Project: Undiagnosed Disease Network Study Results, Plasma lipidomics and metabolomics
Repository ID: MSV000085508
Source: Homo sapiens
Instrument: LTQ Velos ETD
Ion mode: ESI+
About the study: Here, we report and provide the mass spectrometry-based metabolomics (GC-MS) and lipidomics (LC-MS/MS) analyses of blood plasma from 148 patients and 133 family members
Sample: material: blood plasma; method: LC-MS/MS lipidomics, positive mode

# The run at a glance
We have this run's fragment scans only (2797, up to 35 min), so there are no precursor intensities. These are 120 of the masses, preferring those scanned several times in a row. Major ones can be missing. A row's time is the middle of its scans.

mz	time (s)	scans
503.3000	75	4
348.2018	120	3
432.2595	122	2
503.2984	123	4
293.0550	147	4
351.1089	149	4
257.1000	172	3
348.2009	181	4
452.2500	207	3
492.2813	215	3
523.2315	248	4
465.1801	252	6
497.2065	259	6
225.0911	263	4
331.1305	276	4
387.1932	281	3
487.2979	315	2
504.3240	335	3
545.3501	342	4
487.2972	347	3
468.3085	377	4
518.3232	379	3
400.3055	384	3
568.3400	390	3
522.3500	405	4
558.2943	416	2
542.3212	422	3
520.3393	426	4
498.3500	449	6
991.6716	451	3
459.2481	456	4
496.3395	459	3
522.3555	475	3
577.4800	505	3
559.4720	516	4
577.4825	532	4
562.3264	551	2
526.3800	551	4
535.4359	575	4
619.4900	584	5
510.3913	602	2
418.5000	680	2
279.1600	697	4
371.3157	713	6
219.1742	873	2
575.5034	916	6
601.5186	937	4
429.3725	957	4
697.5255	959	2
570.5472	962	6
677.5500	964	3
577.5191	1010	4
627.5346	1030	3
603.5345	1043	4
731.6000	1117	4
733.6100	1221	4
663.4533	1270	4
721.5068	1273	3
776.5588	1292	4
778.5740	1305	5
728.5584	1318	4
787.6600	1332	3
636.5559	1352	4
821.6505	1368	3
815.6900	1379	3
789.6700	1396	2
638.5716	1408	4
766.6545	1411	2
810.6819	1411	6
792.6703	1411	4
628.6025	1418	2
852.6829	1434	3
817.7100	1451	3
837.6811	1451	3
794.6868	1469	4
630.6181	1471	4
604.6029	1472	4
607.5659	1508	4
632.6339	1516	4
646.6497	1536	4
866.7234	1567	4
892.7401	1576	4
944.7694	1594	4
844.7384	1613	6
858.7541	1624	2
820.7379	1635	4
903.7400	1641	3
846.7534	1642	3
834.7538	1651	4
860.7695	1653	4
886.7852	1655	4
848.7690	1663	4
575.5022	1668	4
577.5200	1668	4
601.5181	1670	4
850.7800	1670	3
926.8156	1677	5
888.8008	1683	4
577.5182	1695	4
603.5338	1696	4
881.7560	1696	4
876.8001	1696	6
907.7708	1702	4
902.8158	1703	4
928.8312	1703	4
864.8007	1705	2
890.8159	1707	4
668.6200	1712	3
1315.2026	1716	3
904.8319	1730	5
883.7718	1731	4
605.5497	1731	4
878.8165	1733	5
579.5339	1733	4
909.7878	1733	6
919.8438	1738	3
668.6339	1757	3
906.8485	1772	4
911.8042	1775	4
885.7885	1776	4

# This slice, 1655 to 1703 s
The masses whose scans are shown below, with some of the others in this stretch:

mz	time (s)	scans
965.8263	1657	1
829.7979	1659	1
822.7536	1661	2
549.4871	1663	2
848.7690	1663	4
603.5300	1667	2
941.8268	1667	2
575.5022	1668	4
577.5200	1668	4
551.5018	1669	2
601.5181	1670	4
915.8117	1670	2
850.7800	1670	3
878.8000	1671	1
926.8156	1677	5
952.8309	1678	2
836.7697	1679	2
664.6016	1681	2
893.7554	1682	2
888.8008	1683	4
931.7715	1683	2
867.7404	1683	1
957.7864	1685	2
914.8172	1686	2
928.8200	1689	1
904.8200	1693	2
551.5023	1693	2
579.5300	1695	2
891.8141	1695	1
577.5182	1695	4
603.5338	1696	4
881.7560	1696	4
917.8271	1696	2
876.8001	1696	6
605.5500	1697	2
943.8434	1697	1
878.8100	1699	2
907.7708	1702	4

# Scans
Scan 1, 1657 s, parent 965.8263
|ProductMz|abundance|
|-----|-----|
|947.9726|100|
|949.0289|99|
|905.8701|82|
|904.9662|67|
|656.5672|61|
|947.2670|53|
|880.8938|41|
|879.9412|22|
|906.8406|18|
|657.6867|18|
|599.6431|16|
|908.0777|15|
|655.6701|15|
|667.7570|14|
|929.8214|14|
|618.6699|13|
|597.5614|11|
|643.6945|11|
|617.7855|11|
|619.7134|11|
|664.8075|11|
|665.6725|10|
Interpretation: Tentative composition C61H109N2O6+. Another ion of the same compound would help confirm this. Much of the strong signal is not assigned to this ion.

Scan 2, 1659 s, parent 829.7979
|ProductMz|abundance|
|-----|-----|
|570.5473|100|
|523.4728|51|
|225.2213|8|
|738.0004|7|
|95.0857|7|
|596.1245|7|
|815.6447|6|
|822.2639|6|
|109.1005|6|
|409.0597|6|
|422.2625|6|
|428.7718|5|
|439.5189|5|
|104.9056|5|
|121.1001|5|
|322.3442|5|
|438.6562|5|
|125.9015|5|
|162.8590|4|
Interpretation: Small ions: 109.1005 C8H13+, 95.0857 C7H11+.

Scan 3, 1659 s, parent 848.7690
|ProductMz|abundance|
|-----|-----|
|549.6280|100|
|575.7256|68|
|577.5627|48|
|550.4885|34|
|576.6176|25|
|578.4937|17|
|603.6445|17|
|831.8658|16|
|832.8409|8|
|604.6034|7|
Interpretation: The ion is C53H102NO6+. A better scan would help confirm this.

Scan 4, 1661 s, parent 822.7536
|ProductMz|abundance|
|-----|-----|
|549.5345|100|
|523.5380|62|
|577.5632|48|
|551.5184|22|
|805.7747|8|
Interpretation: The ion is C51H100NO6+. A better scan would help confirm this.

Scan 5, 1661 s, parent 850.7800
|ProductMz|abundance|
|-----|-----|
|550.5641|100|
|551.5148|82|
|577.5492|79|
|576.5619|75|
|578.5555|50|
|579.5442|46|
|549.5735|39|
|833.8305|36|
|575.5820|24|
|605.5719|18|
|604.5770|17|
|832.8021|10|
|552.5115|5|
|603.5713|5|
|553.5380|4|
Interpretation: Tentative composition C53H102NO6+. What was isolated is the M+2 isotope of that ion.

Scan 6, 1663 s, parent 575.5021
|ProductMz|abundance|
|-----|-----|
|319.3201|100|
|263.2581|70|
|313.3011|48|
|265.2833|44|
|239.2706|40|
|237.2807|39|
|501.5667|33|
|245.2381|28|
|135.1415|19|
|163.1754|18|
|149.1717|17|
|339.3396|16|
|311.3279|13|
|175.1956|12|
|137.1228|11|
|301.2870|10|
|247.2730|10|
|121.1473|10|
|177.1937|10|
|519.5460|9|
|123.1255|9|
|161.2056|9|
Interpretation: The ion is C37H67O4+. A better scan would help confirm this. Much of the strong signal is not assigned to this ion.

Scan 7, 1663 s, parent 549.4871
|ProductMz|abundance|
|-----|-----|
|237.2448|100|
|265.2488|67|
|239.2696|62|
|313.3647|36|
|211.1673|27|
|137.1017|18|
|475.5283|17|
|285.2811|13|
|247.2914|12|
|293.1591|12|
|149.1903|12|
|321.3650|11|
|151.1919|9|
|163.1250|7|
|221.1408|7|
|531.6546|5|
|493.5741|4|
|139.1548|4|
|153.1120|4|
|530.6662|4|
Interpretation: The ion is C35H65O4+. A better scan would help confirm this.

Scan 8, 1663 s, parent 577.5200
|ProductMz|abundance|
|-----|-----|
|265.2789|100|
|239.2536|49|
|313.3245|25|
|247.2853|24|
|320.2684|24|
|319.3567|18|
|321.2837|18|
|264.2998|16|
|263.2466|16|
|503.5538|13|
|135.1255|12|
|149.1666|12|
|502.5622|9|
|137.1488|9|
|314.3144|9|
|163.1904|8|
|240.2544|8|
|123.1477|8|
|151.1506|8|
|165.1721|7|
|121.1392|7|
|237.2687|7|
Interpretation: The ion is C37H69O4+. A better scan would help confirm this.

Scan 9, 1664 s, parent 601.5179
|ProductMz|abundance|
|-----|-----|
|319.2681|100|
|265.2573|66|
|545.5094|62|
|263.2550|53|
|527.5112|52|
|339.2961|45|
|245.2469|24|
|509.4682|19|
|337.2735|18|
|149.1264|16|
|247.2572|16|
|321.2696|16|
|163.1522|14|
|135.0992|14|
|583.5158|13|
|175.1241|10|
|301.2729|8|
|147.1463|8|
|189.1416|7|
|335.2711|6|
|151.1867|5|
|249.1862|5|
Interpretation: Tentative composition C39H69O4+. A better scan would help confirm this. Much of the strong signal is not assigned to this ion.

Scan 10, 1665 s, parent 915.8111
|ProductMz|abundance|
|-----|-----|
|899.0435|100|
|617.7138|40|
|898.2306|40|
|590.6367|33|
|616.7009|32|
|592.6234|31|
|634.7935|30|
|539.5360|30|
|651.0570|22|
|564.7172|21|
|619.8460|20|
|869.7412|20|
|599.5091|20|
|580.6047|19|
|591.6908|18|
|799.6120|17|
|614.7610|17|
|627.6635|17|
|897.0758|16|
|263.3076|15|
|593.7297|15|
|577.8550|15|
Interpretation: Tentative composition C57H107N2O6+. Another ion of the same compound would help confirm this.

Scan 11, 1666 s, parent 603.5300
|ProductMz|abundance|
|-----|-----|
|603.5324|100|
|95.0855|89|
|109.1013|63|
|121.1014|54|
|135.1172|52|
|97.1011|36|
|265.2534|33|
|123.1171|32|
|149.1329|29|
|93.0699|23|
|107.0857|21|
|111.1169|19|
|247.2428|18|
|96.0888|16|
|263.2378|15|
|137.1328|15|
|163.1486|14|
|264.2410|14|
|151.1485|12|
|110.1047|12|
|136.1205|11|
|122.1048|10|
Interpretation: Tentative formulas, best first: C34H71N2O6+, score 0.69. If C34H71N2O6+: fragments: 265.2534 C18H33O+, 263.2378 C18H31O+, 247.2428 C18H31+, 163.1486 C12H19+, 151.1485 C11H19+, 149.1329 C11H17+, 137.1328 C10H17+, 135.1172 C10H15+, 123.1171 C9H15+, 121.1014 C9H13+, 111.1169 C8H15+, 109.1013 C8H13+, 107.0857 C8H11+, 97.1011 C7H13+, 95.0855 C7H11+, 93.0699 C7H9+.

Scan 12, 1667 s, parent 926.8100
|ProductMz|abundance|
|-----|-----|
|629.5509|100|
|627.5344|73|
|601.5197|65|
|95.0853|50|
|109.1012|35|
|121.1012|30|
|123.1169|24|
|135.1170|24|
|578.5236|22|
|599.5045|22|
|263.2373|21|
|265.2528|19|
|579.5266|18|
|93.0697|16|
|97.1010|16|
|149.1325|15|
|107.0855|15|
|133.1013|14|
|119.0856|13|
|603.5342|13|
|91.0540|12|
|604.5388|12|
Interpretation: Tentative composition C59H106NO6+.

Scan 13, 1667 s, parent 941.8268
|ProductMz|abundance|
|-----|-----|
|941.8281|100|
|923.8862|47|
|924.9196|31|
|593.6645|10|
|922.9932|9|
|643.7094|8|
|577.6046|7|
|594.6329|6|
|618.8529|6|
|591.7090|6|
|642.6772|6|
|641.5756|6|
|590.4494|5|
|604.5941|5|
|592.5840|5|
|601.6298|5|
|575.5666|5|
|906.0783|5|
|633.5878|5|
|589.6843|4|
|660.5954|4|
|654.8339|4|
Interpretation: Tentative composition C59H109N2O6+. Another ion of the same compound would help confirm this.

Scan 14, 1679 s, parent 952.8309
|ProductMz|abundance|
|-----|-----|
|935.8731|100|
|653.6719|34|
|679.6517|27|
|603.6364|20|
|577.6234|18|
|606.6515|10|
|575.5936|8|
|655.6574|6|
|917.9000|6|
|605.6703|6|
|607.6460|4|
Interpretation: Tentative composition C61H110NO6+. Much of the strong signal is not assigned to this ion.

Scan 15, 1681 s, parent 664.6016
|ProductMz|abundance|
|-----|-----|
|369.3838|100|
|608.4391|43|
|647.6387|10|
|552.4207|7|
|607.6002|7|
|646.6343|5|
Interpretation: Tentative composition C45H78NO2+. A better scan would help confirm this. Much of the strong signal is not assigned to this ion.

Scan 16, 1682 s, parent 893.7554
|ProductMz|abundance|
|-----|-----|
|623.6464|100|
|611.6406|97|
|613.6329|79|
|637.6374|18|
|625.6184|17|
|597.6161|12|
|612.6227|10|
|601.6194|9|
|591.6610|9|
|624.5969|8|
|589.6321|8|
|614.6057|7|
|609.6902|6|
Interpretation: The ion is C56H102NaO6+. A better scan would help confirm this.

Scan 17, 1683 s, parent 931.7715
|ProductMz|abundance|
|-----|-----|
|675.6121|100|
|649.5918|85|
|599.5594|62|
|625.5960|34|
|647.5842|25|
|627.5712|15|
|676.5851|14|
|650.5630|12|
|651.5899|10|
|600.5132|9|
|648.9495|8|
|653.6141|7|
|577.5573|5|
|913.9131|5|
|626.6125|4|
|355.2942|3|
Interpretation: The ion is C59H104NaO6+. Estimated probability 0.95. Likely class: Glycerolipids. A better scan would help confirm this.
Fragment ions:
577.5573 C38H73O3+
599.5594 C37H75O5+

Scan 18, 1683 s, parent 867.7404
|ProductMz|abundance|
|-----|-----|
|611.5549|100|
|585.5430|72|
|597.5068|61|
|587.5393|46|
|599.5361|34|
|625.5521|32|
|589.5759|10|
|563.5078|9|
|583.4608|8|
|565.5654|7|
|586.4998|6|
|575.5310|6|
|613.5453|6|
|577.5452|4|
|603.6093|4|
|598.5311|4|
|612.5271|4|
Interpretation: The ion is C54H100NaO6+. Estimated probability 0.92. Likely class: Glycerolipids. A better scan would help confirm this.
Fragment ions:
585.5430 C36H73O5+
599.5361 C38H72NaO3+
603.6093 C41H79O2+
625.5521 C40H74NaO3+

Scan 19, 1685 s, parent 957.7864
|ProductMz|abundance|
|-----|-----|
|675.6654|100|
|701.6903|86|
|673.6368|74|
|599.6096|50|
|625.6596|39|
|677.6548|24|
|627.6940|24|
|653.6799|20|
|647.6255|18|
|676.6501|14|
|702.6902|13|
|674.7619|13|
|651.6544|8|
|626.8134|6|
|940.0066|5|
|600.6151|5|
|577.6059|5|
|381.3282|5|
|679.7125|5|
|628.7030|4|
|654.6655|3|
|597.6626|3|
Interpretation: C61H106NaO6+; most likely C61H106O6 as [M+Na]+. No structure assigned. A better scan would help confirm this. Estimated probability 0.87.
Fragment ions:
599.6096 C40H80NaO+
653.6799 C43H89O3+
673.6368 C41H85O6+
677.6548 C46H86NaO+

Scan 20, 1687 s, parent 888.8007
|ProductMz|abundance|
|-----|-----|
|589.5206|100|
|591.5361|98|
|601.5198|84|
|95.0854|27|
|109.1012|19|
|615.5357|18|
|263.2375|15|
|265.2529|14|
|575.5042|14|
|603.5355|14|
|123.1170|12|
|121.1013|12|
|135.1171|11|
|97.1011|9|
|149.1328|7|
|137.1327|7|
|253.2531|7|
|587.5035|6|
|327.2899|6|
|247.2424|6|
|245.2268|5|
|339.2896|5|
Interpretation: Level 3: TG 53:3 | C56H102O6 | [M+NH4]+.
Fragment ions:
95.0854 C7H11+
97.1011 C7H13+
109.1012 C8H13+
121.1013 C9H13+
123.1170 C9H15+
135.1171 C10H15+
137.1327 C10H17+
149.1328 C11H17+
245.2268 C18H29+
247.2424 C18H31+
253.2531 C17H33O+
263.2375 C18H31O+
265.2529 C18H33O+
327.2899 C20H39O3+
339.2896 C21H39O3+
575.5042 C37H67O4+
587.5035 C38H67O4+
589.5206 C38H69O4+
591.5361 C38H71O4+
601.5198 C39H69O4+
603.5355 C39H71O4+
615.5357 C40H71O4+

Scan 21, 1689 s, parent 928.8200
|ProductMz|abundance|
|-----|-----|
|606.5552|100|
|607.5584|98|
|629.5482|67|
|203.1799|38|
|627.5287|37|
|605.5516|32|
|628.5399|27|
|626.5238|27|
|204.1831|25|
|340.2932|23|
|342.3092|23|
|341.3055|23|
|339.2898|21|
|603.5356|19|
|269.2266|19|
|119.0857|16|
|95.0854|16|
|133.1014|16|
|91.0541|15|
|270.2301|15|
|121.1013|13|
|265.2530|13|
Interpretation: Tentative composition C59H108NO6+. What was isolated is the M+2 isotope of that ion.

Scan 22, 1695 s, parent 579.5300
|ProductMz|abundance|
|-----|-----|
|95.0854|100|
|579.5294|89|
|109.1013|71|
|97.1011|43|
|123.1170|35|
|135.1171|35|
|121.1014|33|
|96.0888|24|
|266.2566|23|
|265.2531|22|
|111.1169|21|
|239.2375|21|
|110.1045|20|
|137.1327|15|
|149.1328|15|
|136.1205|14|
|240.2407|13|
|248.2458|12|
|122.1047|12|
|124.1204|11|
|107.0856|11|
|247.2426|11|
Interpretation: Small ions: 149.1328 C11H17+, 137.1327 C10H17+, 135.1171 C10H15+, 123.1170 C9H15+, 121.1014 C9H13+, 111.1169 C8H15+, 109.1013 C8H13+, 107.0856 C8H11+, 97.1011 C7H13+, 95.0854 C7H11+.

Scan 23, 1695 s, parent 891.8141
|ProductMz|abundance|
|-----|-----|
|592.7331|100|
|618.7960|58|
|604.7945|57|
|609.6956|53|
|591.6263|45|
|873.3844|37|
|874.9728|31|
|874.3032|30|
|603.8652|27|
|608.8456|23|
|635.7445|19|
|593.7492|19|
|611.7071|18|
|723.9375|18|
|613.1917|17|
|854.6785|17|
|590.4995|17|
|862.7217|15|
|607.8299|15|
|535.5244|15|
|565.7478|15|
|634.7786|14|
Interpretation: Tentative composition C55H107N2O6+. Another ion of the same compound would help confirm this.

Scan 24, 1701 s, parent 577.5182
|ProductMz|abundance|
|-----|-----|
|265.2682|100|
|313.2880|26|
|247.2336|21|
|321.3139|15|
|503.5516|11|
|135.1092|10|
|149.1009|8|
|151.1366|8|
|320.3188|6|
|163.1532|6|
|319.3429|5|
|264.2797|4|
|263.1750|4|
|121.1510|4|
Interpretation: The ion is C37H69O4+. A better scan would help confirm this.

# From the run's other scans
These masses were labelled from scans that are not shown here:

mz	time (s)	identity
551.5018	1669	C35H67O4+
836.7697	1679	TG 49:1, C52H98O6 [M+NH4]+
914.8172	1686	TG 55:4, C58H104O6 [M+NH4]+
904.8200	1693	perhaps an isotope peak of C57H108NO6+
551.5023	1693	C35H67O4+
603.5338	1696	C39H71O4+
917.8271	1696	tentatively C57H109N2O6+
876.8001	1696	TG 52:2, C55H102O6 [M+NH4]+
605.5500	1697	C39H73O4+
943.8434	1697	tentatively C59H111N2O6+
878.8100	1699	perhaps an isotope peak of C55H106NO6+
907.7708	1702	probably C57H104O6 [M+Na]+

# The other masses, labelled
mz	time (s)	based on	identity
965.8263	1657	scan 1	tentatively C61H109N2O6+ (the spectrum may be mixed)
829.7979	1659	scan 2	unlabelled
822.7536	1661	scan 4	probably C51H100NO6+
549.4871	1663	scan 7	probably C35H65O4+
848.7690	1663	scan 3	probably C53H102NO6+
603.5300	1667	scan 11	unlabelled
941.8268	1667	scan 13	tentatively C59H109N2O6+
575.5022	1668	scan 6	probably C37H67O4+ (the spectrum may be mixed)
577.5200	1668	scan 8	probably C37H69O4+
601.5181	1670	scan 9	tentatively C39H69O4+ (the spectrum may be mixed)
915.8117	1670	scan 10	tentatively C57H107N2O6+
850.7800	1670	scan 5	perhaps an isotope peak of C53H102NO6+
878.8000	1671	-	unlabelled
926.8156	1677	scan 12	perhaps an isotope peak of C59H106NO6+
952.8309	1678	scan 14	tentatively C61H110NO6+ (the spectrum may be mixed)
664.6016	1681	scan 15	tentatively C45H78NO2+ (the spectrum may be mixed)
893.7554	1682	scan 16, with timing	probably [M+Na]+ of the molecule that gives 888.8008 (TG 53:3)
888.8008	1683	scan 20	TG 53:3, C56H102O6 [M+NH4]+
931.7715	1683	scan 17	probably C59H104NaO6+
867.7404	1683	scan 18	probably C54H100NaO6+
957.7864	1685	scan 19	probably C61H106O6 [M+Na]+
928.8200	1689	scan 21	perhaps an isotope peak of C59H108NO6+
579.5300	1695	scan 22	unlabelled
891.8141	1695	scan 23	tentatively C55H107N2O6+
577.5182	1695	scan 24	probably C37H69O4+
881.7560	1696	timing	probably [M+Na]+ of the molecule that gives 876.8001 (TG 52:2)

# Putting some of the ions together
- At 1683 s, 2 masses probably come from one molecule, TG 53:3 (C56H102O6): 888.8008 [M+NH4]+ and 893.7554 [M+Na]+.
- At 1696 s, 2 masses probably come from one molecule, TG 52:2 (C55H102O6): 876.8001 [M+NH4]+ and 881.7560 [M+Na]+.